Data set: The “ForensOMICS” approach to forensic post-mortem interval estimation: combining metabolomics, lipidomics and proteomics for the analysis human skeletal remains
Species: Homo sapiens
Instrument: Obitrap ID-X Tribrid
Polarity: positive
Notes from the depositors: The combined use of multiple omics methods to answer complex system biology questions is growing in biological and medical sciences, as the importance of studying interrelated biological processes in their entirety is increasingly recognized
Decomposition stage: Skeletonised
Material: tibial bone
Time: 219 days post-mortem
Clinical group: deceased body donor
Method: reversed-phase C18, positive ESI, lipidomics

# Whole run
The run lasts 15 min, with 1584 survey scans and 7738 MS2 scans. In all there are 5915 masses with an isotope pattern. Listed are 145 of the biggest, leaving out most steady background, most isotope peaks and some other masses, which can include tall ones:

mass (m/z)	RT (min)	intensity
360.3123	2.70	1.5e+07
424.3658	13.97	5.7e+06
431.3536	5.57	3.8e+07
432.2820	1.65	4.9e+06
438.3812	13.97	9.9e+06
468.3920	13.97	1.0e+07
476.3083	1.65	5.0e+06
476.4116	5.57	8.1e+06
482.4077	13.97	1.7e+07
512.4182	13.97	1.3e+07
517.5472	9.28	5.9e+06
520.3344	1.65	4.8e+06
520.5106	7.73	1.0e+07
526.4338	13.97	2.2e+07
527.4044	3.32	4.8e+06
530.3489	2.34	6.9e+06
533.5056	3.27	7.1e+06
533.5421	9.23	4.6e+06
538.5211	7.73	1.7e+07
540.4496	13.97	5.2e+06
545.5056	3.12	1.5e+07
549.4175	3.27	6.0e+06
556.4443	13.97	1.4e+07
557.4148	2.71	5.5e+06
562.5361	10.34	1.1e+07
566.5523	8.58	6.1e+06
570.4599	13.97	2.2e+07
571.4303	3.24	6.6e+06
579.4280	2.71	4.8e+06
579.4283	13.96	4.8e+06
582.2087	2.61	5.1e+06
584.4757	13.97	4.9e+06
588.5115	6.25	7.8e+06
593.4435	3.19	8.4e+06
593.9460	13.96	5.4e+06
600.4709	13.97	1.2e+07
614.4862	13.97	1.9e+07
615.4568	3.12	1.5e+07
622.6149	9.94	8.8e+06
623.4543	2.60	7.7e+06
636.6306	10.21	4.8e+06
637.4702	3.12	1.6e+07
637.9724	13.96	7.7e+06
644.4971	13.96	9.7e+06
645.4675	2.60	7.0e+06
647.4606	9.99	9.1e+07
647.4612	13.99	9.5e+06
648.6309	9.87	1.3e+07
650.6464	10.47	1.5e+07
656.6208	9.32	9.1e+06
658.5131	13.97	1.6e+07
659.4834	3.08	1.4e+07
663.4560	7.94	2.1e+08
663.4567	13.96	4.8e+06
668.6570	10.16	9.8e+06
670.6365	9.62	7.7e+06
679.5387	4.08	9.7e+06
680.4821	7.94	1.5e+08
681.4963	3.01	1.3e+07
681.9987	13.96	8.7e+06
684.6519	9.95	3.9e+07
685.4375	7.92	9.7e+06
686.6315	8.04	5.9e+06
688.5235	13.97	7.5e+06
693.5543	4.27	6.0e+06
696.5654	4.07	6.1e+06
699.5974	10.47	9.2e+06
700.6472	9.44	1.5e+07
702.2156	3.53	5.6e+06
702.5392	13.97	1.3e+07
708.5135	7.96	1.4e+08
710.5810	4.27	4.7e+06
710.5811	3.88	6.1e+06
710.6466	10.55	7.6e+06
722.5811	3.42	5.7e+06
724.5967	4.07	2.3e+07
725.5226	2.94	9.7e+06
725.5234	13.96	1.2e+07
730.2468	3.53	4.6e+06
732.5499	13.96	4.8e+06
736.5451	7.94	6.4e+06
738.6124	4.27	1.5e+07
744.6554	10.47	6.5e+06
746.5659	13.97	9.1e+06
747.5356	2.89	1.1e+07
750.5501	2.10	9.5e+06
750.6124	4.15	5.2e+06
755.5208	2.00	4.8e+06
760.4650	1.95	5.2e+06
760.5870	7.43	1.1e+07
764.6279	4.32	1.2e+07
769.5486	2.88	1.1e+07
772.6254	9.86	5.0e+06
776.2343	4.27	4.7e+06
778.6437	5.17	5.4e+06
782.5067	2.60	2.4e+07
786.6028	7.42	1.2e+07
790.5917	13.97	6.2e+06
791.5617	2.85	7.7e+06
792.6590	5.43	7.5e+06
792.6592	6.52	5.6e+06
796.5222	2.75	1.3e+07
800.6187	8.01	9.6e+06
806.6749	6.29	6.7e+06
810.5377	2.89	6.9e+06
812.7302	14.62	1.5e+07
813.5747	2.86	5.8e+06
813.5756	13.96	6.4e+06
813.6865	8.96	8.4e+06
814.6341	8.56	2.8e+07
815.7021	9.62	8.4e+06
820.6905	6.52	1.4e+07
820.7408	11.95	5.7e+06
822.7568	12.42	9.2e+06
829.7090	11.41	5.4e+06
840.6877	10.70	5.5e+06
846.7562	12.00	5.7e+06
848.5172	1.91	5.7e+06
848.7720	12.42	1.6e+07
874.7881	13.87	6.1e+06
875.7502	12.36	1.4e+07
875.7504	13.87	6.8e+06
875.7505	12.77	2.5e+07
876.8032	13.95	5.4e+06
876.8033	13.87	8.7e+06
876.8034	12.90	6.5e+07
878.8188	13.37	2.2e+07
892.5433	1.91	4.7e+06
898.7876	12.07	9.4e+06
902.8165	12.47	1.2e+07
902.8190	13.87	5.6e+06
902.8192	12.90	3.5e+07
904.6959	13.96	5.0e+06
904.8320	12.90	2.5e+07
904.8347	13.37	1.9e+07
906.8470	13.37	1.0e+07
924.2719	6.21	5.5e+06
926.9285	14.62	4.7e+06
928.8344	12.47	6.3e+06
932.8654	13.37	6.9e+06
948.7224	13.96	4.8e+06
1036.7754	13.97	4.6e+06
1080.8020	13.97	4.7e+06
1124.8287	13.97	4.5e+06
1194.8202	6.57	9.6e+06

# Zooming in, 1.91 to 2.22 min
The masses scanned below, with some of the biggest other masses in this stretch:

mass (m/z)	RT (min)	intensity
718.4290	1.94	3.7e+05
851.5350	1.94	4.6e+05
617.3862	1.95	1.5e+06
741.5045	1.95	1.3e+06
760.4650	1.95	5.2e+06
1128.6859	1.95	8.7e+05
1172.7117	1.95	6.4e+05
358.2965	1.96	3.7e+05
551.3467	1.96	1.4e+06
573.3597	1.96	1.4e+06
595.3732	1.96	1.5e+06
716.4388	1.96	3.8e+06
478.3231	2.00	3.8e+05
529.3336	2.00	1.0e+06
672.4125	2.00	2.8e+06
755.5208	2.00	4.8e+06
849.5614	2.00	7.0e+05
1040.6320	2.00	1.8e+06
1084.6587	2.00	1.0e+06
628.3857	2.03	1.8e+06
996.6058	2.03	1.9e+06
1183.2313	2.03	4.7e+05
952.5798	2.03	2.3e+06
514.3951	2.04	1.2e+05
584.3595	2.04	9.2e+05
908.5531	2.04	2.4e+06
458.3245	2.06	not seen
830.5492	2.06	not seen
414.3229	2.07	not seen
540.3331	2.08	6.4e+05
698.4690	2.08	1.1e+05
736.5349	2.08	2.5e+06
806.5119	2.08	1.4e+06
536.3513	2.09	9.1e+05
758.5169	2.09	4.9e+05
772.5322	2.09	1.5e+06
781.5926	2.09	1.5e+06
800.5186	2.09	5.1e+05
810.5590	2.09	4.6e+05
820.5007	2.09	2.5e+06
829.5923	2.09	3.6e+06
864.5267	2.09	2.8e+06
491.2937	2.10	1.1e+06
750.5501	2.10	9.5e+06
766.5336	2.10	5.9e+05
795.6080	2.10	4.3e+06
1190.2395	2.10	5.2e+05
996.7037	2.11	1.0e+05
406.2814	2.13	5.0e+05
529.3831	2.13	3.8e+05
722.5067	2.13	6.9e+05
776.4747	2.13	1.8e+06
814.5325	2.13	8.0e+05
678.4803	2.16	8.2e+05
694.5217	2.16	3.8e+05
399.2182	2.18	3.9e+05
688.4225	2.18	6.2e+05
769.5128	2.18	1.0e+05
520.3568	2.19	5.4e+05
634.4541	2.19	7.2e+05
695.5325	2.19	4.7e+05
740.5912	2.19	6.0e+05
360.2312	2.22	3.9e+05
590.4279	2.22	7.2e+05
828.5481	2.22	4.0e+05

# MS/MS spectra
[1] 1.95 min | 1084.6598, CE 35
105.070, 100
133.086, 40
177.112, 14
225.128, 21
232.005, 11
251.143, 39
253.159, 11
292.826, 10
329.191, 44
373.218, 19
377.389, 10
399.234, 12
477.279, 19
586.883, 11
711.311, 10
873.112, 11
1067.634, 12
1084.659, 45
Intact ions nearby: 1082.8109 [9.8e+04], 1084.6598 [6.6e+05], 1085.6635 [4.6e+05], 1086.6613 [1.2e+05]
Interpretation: Neutral losses: NH3 to 1067.634. Fragments with one fitting formula: 105.070 C8H9+. No formula scored well. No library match.

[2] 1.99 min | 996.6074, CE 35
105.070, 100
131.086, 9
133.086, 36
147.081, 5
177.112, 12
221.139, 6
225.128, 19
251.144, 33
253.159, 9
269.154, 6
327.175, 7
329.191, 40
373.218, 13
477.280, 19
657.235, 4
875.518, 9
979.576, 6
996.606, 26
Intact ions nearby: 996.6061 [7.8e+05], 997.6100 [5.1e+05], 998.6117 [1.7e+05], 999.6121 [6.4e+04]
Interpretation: Fragments with one fitting formula: 131.086 C10H11+, 105.070 C8H9+. No formula scored well. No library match.

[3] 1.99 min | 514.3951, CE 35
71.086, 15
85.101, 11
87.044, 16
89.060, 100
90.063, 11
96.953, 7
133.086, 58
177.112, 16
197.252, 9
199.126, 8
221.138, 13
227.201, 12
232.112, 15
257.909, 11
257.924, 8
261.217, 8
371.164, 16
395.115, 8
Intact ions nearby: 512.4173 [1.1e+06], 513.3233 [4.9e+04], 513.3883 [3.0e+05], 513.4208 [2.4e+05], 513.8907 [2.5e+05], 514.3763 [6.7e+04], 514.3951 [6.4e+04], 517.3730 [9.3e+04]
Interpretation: Tentatively CCCCCCCCCOCCOCCOCCOCCOCCOCCOCCOCCO (C25H52O9, [M+NH4]+). Class: Organooxygen compounds. A better scan would help confirm this. The spectrum may be mixed.
Possible structures for C25H52O9 [M+NH4]+ (probability): CCCCCCCCCOCCOCCOCCOCCOCCOCCOCCOCCO 0.57; something else 0.43
Annotated peaks: 227.201 C14H27O2+; 221.138 C10H21O5+; 177.112 C8H17O4+; 89.060 C4H9O2+; 87.044 C4H7O2+; 85.101 C6H13+; 71.086 C5H11+

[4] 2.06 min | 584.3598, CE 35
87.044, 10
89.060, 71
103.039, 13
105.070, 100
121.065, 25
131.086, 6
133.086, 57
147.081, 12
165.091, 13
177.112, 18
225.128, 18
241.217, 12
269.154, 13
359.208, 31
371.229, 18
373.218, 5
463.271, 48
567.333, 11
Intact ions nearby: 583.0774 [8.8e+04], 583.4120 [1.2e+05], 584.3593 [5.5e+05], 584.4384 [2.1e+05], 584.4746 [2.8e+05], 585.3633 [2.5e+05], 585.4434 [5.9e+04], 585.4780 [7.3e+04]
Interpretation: Level 4: C34H50NO7+.
Annotated peaks: 567.333 C34H47O7+; 463.271 C26H39O7+; 371.229 C19H33NO6+•; 359.208 C18H31O7+; 269.154 C18H21O2+; 241.217 C15H29O2+; 225.128 C16H17O+; 165.091 C10H13O2+; 147.081 C10H11O+; 131.086 C10H11+; 121.065 C8H9O+; 105.070 C8H9+; 103.039 C4H7O3+; 87.044 C4H7O2+

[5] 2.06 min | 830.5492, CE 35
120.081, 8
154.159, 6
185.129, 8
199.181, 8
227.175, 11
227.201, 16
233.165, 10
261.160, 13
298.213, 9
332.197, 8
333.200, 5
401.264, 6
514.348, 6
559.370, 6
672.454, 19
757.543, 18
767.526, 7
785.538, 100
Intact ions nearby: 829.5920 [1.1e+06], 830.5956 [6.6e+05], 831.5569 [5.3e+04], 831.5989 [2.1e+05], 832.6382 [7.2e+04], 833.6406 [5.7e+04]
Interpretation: Fragments with one fitting formula: 154.159 C10H20N+, 120.081 C8H10N+. No formula scored well. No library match.

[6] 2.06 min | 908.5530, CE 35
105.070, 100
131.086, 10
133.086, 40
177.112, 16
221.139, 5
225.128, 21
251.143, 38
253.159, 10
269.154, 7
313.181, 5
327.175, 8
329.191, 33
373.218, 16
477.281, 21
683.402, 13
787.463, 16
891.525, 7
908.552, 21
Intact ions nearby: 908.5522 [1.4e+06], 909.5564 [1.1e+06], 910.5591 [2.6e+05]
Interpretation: Fragments with one fitting formula: 131.086 C10H11+, 105.070 C8H9+. No formula scored well. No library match.

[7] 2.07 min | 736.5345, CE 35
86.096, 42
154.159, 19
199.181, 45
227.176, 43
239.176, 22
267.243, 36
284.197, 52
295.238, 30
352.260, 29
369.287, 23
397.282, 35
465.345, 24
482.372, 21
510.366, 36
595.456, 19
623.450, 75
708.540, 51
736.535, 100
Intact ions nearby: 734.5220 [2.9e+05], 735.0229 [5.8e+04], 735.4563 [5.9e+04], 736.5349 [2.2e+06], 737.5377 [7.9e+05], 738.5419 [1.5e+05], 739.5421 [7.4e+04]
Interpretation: C38H70N7O7+; most likely C38H69N7O7 as [M+H]+. No structure assigned. Class: Carboxylic acids and derivatives.
Annotated peaks: 736.535 precursor; 708.540 C37H70N7O6+; 623.450 C32H59N6O6+; 510.366 C26H48N5O5+; 482.372 C25H48N5O4+; 465.345 C25H45N4O4+; 397.282 C20H37N4O4+; 369.287 C19H37N4O3+; 352.260 C19H34N3O3+; 295.238 C17H31N2O2+; 284.197 C14H26N3O3+; 267.243 C16H31N2O+; 239.176 C13H23N2O2+; 227.176 C12H23N2O2+; 199.181 C11H23N2O+; 154.159 C10H20N+; 86.096 C5H12N+

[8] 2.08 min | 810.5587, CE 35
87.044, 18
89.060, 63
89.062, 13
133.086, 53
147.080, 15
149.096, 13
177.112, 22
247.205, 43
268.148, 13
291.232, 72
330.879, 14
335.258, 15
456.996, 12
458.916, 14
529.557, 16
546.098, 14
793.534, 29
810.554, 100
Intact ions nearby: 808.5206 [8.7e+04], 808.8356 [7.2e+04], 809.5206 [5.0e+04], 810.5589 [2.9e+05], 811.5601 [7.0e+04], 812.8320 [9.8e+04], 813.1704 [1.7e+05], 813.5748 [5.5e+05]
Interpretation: Ion formula probably C41H80NO14+.
Annotated peaks: 810.554 precursor; 793.534 C41H77O14+; 335.258 C21H35O3+; 291.232 C19H31O2+; 247.205 C17H27O+; 177.112 C8H17O4+; 149.096 C10H13O+; 147.080 C10H11O+; 89.060 C4H9O2+; 87.044 C4H7O2+

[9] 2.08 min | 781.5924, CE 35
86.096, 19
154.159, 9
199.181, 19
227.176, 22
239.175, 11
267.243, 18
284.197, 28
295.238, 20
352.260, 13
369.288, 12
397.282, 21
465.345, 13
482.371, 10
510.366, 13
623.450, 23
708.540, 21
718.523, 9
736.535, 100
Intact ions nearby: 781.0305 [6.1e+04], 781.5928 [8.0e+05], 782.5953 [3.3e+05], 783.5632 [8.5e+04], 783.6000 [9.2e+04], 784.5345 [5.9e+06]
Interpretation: Neutral losses: C2H7N to 736.535. Fragments with one fitting formula: 154.159 C10H20N+, 86.096 C5H12N+. Possible markers: 86.096 (leucine or isoleucine immonium). No formula scored well. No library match.

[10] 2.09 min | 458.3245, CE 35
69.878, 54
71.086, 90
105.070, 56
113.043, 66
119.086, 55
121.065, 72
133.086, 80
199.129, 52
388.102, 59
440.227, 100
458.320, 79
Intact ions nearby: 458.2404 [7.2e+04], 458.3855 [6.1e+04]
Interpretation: Ion formula probably C26H45NNaO4+. Another ion of the same compound would help confirm this.
Annotated peaks: 458.320 precursor; 121.065 C8H9O+; 119.086 C9H11+; 105.070 C8H9+; 71.086 C5H11+

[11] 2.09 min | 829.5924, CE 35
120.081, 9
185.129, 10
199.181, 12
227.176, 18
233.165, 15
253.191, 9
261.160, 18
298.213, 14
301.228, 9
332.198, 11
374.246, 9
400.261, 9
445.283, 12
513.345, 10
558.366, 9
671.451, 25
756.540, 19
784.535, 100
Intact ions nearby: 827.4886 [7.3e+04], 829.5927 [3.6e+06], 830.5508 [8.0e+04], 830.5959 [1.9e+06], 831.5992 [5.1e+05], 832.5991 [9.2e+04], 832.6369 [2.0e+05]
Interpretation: Neutral losses: C2H7N to 784.535. Fragments with one fitting formula: 120.081 C8H10N+. No formula scored well. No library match.

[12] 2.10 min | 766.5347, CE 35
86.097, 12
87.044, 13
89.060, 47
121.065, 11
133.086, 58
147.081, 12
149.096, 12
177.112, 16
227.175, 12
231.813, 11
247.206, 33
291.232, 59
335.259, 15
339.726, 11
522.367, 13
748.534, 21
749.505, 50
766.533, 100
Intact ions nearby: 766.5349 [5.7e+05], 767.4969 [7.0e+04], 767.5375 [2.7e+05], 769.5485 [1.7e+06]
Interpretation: Ion formula probably C39H76NO13+. A better scan would help confirm this.
Annotated peaks: 766.533 precursor; 749.505 C39H73O13+; 335.259 C21H35O3+; 291.232 C19H31O2+; 247.206 C17H27O+; 177.112 C8H17O4+; 149.096 C10H13O+; 147.081 C10H11O+; 121.065 C8H9O+; 89.060 C4H9O2+; 87.044 C4H7O2+

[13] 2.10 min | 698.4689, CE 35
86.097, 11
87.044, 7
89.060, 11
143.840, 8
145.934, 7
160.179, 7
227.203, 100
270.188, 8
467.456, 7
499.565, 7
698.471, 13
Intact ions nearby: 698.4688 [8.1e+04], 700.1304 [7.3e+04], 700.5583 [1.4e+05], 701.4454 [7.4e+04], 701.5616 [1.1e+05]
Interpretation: Fragments with one fitting formula: 89.060 C4H9O2+, 87.044 C4H7O2+, 86.097 C5H12N+. No formula scored well. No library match.

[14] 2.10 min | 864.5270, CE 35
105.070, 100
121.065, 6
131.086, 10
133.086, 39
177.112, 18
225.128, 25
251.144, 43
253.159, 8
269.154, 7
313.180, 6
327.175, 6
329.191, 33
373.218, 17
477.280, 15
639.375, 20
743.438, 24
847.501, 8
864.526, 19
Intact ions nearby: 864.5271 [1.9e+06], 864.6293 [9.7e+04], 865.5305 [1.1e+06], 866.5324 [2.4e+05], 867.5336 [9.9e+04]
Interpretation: Fragments with one fitting formula: 131.086 C10H11+, 121.065 C8H9O+, 105.070 C8H9+. No formula scored well. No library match.

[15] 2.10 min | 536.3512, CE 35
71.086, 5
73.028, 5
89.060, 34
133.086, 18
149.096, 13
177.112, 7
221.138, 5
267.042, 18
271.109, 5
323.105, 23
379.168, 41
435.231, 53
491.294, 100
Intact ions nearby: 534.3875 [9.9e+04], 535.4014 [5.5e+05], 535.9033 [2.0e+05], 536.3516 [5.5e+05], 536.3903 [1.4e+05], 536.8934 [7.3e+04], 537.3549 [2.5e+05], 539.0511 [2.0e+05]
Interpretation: Neutral losses: C2H7N to 491.294. Fragments with one fitting formula: 149.096 C10H13O+, 89.060 C4H9O2+, 73.028 C3H5O2+, 71.086 C5H11+. Possible markers: 89.060 (polyethylene glycol unit). No formula scored well. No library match.

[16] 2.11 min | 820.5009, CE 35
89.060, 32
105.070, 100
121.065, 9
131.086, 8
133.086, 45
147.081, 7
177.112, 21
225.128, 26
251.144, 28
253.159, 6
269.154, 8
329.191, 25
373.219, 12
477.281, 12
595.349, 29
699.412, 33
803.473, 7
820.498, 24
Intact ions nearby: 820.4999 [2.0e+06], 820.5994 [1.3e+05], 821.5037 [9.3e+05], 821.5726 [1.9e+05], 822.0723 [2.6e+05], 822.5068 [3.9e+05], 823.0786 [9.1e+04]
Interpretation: Fragments with one fitting formula: 131.086 C10H11+, 121.065 C8H9O+, 105.070 C8H9+, 89.060 C4H9O2+. Possible markers: 89.060 (polyethylene glycol unit). No formula scored well. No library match.

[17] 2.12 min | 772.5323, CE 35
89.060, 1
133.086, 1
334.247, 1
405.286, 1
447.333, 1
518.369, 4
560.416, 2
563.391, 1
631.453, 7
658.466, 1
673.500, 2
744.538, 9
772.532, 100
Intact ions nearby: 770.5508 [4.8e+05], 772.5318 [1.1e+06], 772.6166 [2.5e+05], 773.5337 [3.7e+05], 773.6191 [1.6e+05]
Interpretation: C39H71N7NaO7+; most likely C39H71N7O7 as [M+Na]+. No structure assigned. Class: Carboxylic acids and derivatives. Another ion of the same compound would help confirm this.
Annotated peaks: 772.532 precursor; 744.538 C38H71N7NaO6+; 334.247 C17H33N3NaO2+

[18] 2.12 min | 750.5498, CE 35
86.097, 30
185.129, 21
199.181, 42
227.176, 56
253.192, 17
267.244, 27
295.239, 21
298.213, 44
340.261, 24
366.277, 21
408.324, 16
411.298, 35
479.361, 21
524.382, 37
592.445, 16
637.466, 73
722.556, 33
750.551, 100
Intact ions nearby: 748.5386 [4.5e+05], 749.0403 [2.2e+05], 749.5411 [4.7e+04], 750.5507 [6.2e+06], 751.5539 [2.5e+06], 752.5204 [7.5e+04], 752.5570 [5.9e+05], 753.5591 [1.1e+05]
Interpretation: Comes out with scan 17, and the two masses fit one molecule, C39H71N7O7, as [M+Na]+ there and [M+H]+ here. That would make the ion C39H72N7O7+.
Possible structures for C39H71N7O7 [M+H]+ (probability): CC(C)CC1NC(=O)C(C)NC(=O)C(CC(C)C)NC(=O)C(CC(C)C)NC(=O)C(CC(C)C)NC(=O)C(CC(C)C)NC(=O)C(CC(C)C)NC1=O (in silico) 0.13; something else 0.87
Annotated peaks: 750.551 precursor; 722.556 C38H72N7O6+; 637.466 C33H61N6O6+; 592.445 C32H58N5O5+; 524.382 C27H50N5O5+; 340.261 C18H34N3O3+; 298.213 C15H28N3O3+; 295.239 C17H31N2O2+; 267.244 C16H31N2O+; 253.192 C14H25N2O2+; 227.176 C12H23N2O2+; 199.181 C11H23N2O+; 185.129 C9H17N2O2+; 86.097 C5H12N+

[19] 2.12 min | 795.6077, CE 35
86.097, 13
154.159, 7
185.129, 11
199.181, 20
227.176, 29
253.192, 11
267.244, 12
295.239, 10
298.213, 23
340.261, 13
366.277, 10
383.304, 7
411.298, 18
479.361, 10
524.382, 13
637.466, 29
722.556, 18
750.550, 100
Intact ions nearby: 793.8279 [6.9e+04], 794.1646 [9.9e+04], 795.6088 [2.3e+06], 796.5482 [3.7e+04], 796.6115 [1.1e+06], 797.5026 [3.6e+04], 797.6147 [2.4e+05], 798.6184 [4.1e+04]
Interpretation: Neutral losses: C2H7N to 750.550. Fragments with one fitting formula: 154.159 C10H20N+, 86.097 C5H12N+. No formula scored well. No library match.

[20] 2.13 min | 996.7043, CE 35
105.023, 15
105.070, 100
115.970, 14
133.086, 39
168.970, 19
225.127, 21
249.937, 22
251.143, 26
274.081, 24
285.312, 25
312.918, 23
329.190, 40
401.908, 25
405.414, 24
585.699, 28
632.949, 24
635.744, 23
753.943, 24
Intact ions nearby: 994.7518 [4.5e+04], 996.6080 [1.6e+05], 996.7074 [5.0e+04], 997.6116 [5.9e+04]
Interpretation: Fragments with one fitting formula: 105.070 C8H9+. No formula scored well. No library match. The spectrum may be mixed.

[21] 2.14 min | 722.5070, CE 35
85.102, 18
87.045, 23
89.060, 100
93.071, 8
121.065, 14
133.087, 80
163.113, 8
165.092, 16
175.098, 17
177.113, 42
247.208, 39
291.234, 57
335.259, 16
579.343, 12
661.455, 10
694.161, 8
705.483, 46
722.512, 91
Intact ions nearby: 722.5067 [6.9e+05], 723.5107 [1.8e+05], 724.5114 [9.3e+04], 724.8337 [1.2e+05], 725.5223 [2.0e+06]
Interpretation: Fragments with one fitting formula: 121.065 C8H9O+, 89.060 C4H9O2+, 87.045 C4H7O2+, 85.102 C6H13+. Possible markers: 89.060 (polyethylene glycol unit). No formula scored well. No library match.

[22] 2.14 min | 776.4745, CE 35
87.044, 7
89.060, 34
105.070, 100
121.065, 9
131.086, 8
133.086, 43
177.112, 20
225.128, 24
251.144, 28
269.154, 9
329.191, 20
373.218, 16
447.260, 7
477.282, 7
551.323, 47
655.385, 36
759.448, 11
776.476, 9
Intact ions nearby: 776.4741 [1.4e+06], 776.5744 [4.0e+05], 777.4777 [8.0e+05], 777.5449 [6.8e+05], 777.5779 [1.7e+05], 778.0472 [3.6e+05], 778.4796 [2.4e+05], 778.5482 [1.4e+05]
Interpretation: Neutral losses: NH3 to 759.448. Fragments with one fitting formula: 131.086 C10H11+, 121.065 C8H9O+, 105.070 C8H9+, 89.060 C4H9O2+, 87.044 C4H7O2+. Possible markers: 89.060 (polyethylene glycol unit). No formula scored well. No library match.

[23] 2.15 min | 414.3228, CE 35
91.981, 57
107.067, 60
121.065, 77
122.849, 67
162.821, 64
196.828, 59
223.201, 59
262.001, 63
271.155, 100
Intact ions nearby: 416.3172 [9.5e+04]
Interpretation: Ion formula probably C23H44NO5+. A better scan would help confirm this.

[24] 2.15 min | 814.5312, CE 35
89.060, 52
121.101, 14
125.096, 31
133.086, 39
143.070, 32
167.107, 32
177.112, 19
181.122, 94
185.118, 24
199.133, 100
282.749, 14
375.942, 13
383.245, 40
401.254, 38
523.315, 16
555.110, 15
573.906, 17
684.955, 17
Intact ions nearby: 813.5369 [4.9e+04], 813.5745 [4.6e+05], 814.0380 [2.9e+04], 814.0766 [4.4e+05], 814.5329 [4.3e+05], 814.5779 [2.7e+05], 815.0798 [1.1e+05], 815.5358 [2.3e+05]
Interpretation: Fragments with one fitting formula: 143.070 C7H11O3+, 125.096 C8H13O+, 121.101 C9H13+, 89.060 C4H9O2+. Possible markers: 89.060 (polyethylene glycol unit). No formula scored well. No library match. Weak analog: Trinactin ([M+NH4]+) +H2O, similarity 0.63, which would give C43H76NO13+. The spectrum may be mixed.

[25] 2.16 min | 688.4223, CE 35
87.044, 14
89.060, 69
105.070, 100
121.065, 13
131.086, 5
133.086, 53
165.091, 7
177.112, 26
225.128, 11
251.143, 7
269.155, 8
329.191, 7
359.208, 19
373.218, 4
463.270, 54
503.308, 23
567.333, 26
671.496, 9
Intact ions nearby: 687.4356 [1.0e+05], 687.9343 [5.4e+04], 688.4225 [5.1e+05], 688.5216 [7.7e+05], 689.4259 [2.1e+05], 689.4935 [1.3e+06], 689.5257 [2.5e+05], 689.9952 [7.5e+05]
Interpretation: Fragments with one fitting formula: 121.065 C8H9O+, 105.070 C8H9+, 89.060 C4H9O2+, 87.044 C4H7O2+. Possible markers: 89.060 (polyethylene glycol unit). Formula candidates: C35H63NO10P+, score 0.27. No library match. The spectrum may be mixed.

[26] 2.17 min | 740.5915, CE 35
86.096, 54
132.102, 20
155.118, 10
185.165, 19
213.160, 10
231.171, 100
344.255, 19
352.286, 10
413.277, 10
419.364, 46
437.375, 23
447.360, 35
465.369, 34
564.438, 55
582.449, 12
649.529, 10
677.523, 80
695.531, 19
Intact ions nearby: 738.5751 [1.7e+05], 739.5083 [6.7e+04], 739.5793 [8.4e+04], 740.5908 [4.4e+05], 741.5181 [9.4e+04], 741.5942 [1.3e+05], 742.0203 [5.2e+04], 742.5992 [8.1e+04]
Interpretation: Neutral losses: C2H7N to 695.531. Fragments with one fitting formula: 155.118 C8H15N2O+, 132.102 C6H14NO2+, 86.096 C5H12N+. Possible markers: 86.096 (leucine or isoleucine immonium). No formula scored well. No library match.

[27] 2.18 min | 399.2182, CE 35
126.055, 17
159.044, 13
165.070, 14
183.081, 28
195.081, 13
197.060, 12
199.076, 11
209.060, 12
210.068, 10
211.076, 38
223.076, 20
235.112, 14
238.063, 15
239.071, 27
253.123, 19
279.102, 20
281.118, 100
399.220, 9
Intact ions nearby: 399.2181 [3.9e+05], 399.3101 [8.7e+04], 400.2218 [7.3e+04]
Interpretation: Formula candidates: C24H31O5+, score 0.70. If C24H31O5+: fragment formulas: 281.118 C18H17O3+, 253.123 C17H17O2+, 239.071 C15H11O3+, 235.112 C17H15O+, 223.076 C15H11O2+, 211.076 C14H11O2+, 209.060 C14H9O2+, 199.076 C13H11O2+, 197.060 C13H9O2+, 195.081 C14H11O+, 183.081 C13H11O+, 165.070 C13H9+, 159.044 C10H7O2+. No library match.

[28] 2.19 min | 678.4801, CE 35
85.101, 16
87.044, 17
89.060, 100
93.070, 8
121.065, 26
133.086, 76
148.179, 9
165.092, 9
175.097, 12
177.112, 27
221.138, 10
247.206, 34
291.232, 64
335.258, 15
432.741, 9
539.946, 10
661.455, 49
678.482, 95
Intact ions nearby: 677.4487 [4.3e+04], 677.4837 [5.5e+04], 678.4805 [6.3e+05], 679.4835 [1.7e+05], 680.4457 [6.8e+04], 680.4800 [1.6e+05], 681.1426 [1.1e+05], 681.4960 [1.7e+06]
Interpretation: Tentatively CCCCCCCCCc1ccc(OCCOCCOCCOCCOCCOCCOCCOCCOCCOCCO)cc1 or a related isomer (C35H64O11, [M+NH4]+).
Possible structures for C35H64O11 [M+NH4]+ (probability): CCCCCCCCCc1ccc(OCCOCCOCCOCCOCCOCCOCCOCCOCCOCCO)cc1 0.17; CCCCCCC(C)(C)c1ccc(OCCOCCOCCOCCOCCOCCOCCOCCOCCOCCO)cc1 0.14; CC(C)CC(C)CC(C)c1ccc(OCCOCCOCCOCCOCCOCCOCCOCCOCCOCCO)cc1 0.06; something else 0.63
Annotated peaks: 678.482 precursor; 661.455 C35H65O11+; 335.258 C21H35O3+; 291.232 C19H31O2+; 247.206 C17H27O+; 221.138 C10H21O5+; 177.112 C8H17O4+; 175.097 C8H15O4+; 165.092 C10H13O2+; 121.065 C8H9O+; 93.070 C7H9+; 89.060 C4H9O2+; 87.044 C4H7O2+; 85.101 C6H13+

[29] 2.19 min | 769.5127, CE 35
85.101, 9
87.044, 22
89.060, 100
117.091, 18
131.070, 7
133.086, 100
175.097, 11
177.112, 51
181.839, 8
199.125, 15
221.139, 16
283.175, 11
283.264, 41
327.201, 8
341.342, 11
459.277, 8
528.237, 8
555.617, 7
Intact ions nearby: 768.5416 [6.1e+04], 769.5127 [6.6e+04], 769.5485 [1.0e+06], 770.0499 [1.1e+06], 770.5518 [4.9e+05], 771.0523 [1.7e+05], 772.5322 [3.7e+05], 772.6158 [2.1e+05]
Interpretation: Fragments with one fitting formula: 131.070 C6H11O3+, 117.091 C6H13O2+, 89.060 C4H9O2+, 87.044 C4H7O2+, 85.101 C6H13+. Possible markers: 89.060 (polyethylene glycol unit). No formula scored well. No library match. The spectrum may be mixed.

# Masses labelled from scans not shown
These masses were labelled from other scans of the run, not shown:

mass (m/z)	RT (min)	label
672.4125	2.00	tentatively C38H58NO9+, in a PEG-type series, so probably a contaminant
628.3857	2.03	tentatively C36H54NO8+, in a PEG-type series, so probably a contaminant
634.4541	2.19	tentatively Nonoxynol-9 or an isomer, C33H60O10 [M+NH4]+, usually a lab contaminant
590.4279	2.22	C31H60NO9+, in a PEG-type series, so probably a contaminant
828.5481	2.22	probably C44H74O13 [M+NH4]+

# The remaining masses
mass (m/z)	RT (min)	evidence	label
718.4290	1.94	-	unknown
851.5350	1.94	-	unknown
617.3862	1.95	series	probably an ethoxylated polymer, in a series with steps of C2H4O
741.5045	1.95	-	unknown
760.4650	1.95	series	probably an ethoxylated polymer, in a series with steps of C2H4O
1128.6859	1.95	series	probably an ethoxylated polymer, in a series with steps of C2H4O
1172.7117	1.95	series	probably an ethoxylated polymer, in a series with steps of C2H4O
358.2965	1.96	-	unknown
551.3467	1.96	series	probably an ethoxylated polymer, in a series with steps of C2H4O
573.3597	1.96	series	probably an ethoxylated polymer, in a series with steps of C2H4O
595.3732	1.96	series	probably an ethoxylated polymer, in a series with steps of C2H4O
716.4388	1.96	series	probably an ethoxylated polymer, in a series with steps of C2H4O
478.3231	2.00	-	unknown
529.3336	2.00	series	probably an ethoxylated polymer, in a series with steps of C2H4O
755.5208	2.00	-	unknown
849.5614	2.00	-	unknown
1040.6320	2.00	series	probably an ethoxylated polymer, in a series with steps of C2H4O
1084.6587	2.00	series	probably an ethoxylated polymer, in a series with steps of C2H4O
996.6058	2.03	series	probably an ethoxylated polymer, in a series with steps of C2H4O
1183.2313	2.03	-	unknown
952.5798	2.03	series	probably an ethoxylated polymer, in a series with steps of C2H4O
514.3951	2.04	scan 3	tentatively CCCCCCCCCOCCOCCOCCOCCOCCOCCOCCOCCO, C25H52O9 [M+NH4]+ (the spectrum may be mixed), usually a lab contaminant
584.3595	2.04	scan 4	C34H50NO7+, in a PEG-type series, so probably a contaminant
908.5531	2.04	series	probably an ethoxylated polymer, in a series with steps of C2H4O
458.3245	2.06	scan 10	tentatively C26H45NNaO4+ (not in the survey scan, so doubtful)
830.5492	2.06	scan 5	unknown
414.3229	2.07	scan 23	tentatively C23H44NO5+ (not in the survey scan, so doubtful)
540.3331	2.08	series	probably an ethoxylated polymer, in a series with steps of C2H4O
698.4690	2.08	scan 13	unknown
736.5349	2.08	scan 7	probably C38H69N7O7 [M+H]+
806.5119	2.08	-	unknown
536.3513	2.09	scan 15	unknown
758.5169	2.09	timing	probably [M+Na]+ of the molecule that gives 736.5349 (C38H69N7O7)
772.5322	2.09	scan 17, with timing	probably [M+Na]+ of the molecule that gives 750.5501 (C39H71N7O7)
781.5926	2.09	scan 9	unknown
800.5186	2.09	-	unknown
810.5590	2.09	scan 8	tentatively C41H80NO14+, in a PEG-type series, so probably a contaminant
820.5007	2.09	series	probably an ethoxylated polymer, in a series with steps of C2H4O
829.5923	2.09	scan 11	unknown
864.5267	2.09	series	probably an ethoxylated polymer, in a series with steps of C2H4O
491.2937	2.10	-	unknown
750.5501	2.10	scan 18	probably C39H71N7O7 [M+H]+
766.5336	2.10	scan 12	tentatively C39H76NO13+, in a PEG-type series, so probably a contaminant
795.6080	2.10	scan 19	unknown
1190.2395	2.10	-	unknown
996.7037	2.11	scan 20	unknown
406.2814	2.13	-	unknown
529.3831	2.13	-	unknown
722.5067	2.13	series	probably an ethoxylated polymer, in a series with steps of C2H4O
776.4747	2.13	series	probably an ethoxylated polymer, in a series with steps of C2H4O
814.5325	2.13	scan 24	unknown
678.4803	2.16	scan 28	tentatively CCCCCCCCCc1ccc(OCCOCCOCCOCCOCCOCCOCCOCCOCCOCCO)cc1 or an isomer, C35H64O11 [M+NH4]+, usually a lab contaminant
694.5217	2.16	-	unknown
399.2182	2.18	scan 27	unknown
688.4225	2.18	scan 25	unknown
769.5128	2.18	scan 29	unknown
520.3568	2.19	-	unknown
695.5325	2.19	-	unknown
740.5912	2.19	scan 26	unknown
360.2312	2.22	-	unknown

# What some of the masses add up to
- At 2.08 min, 2 masses probably come from one molecule, C38H69N7O7: 736.5349 [M+H]+ and 758.5169 [M+Na]+.
- At 2.10 min, 2 masses probably come from one molecule, C39H71N7O7: 750.5501 [M+H]+ and 772.5322 [M+Na]+.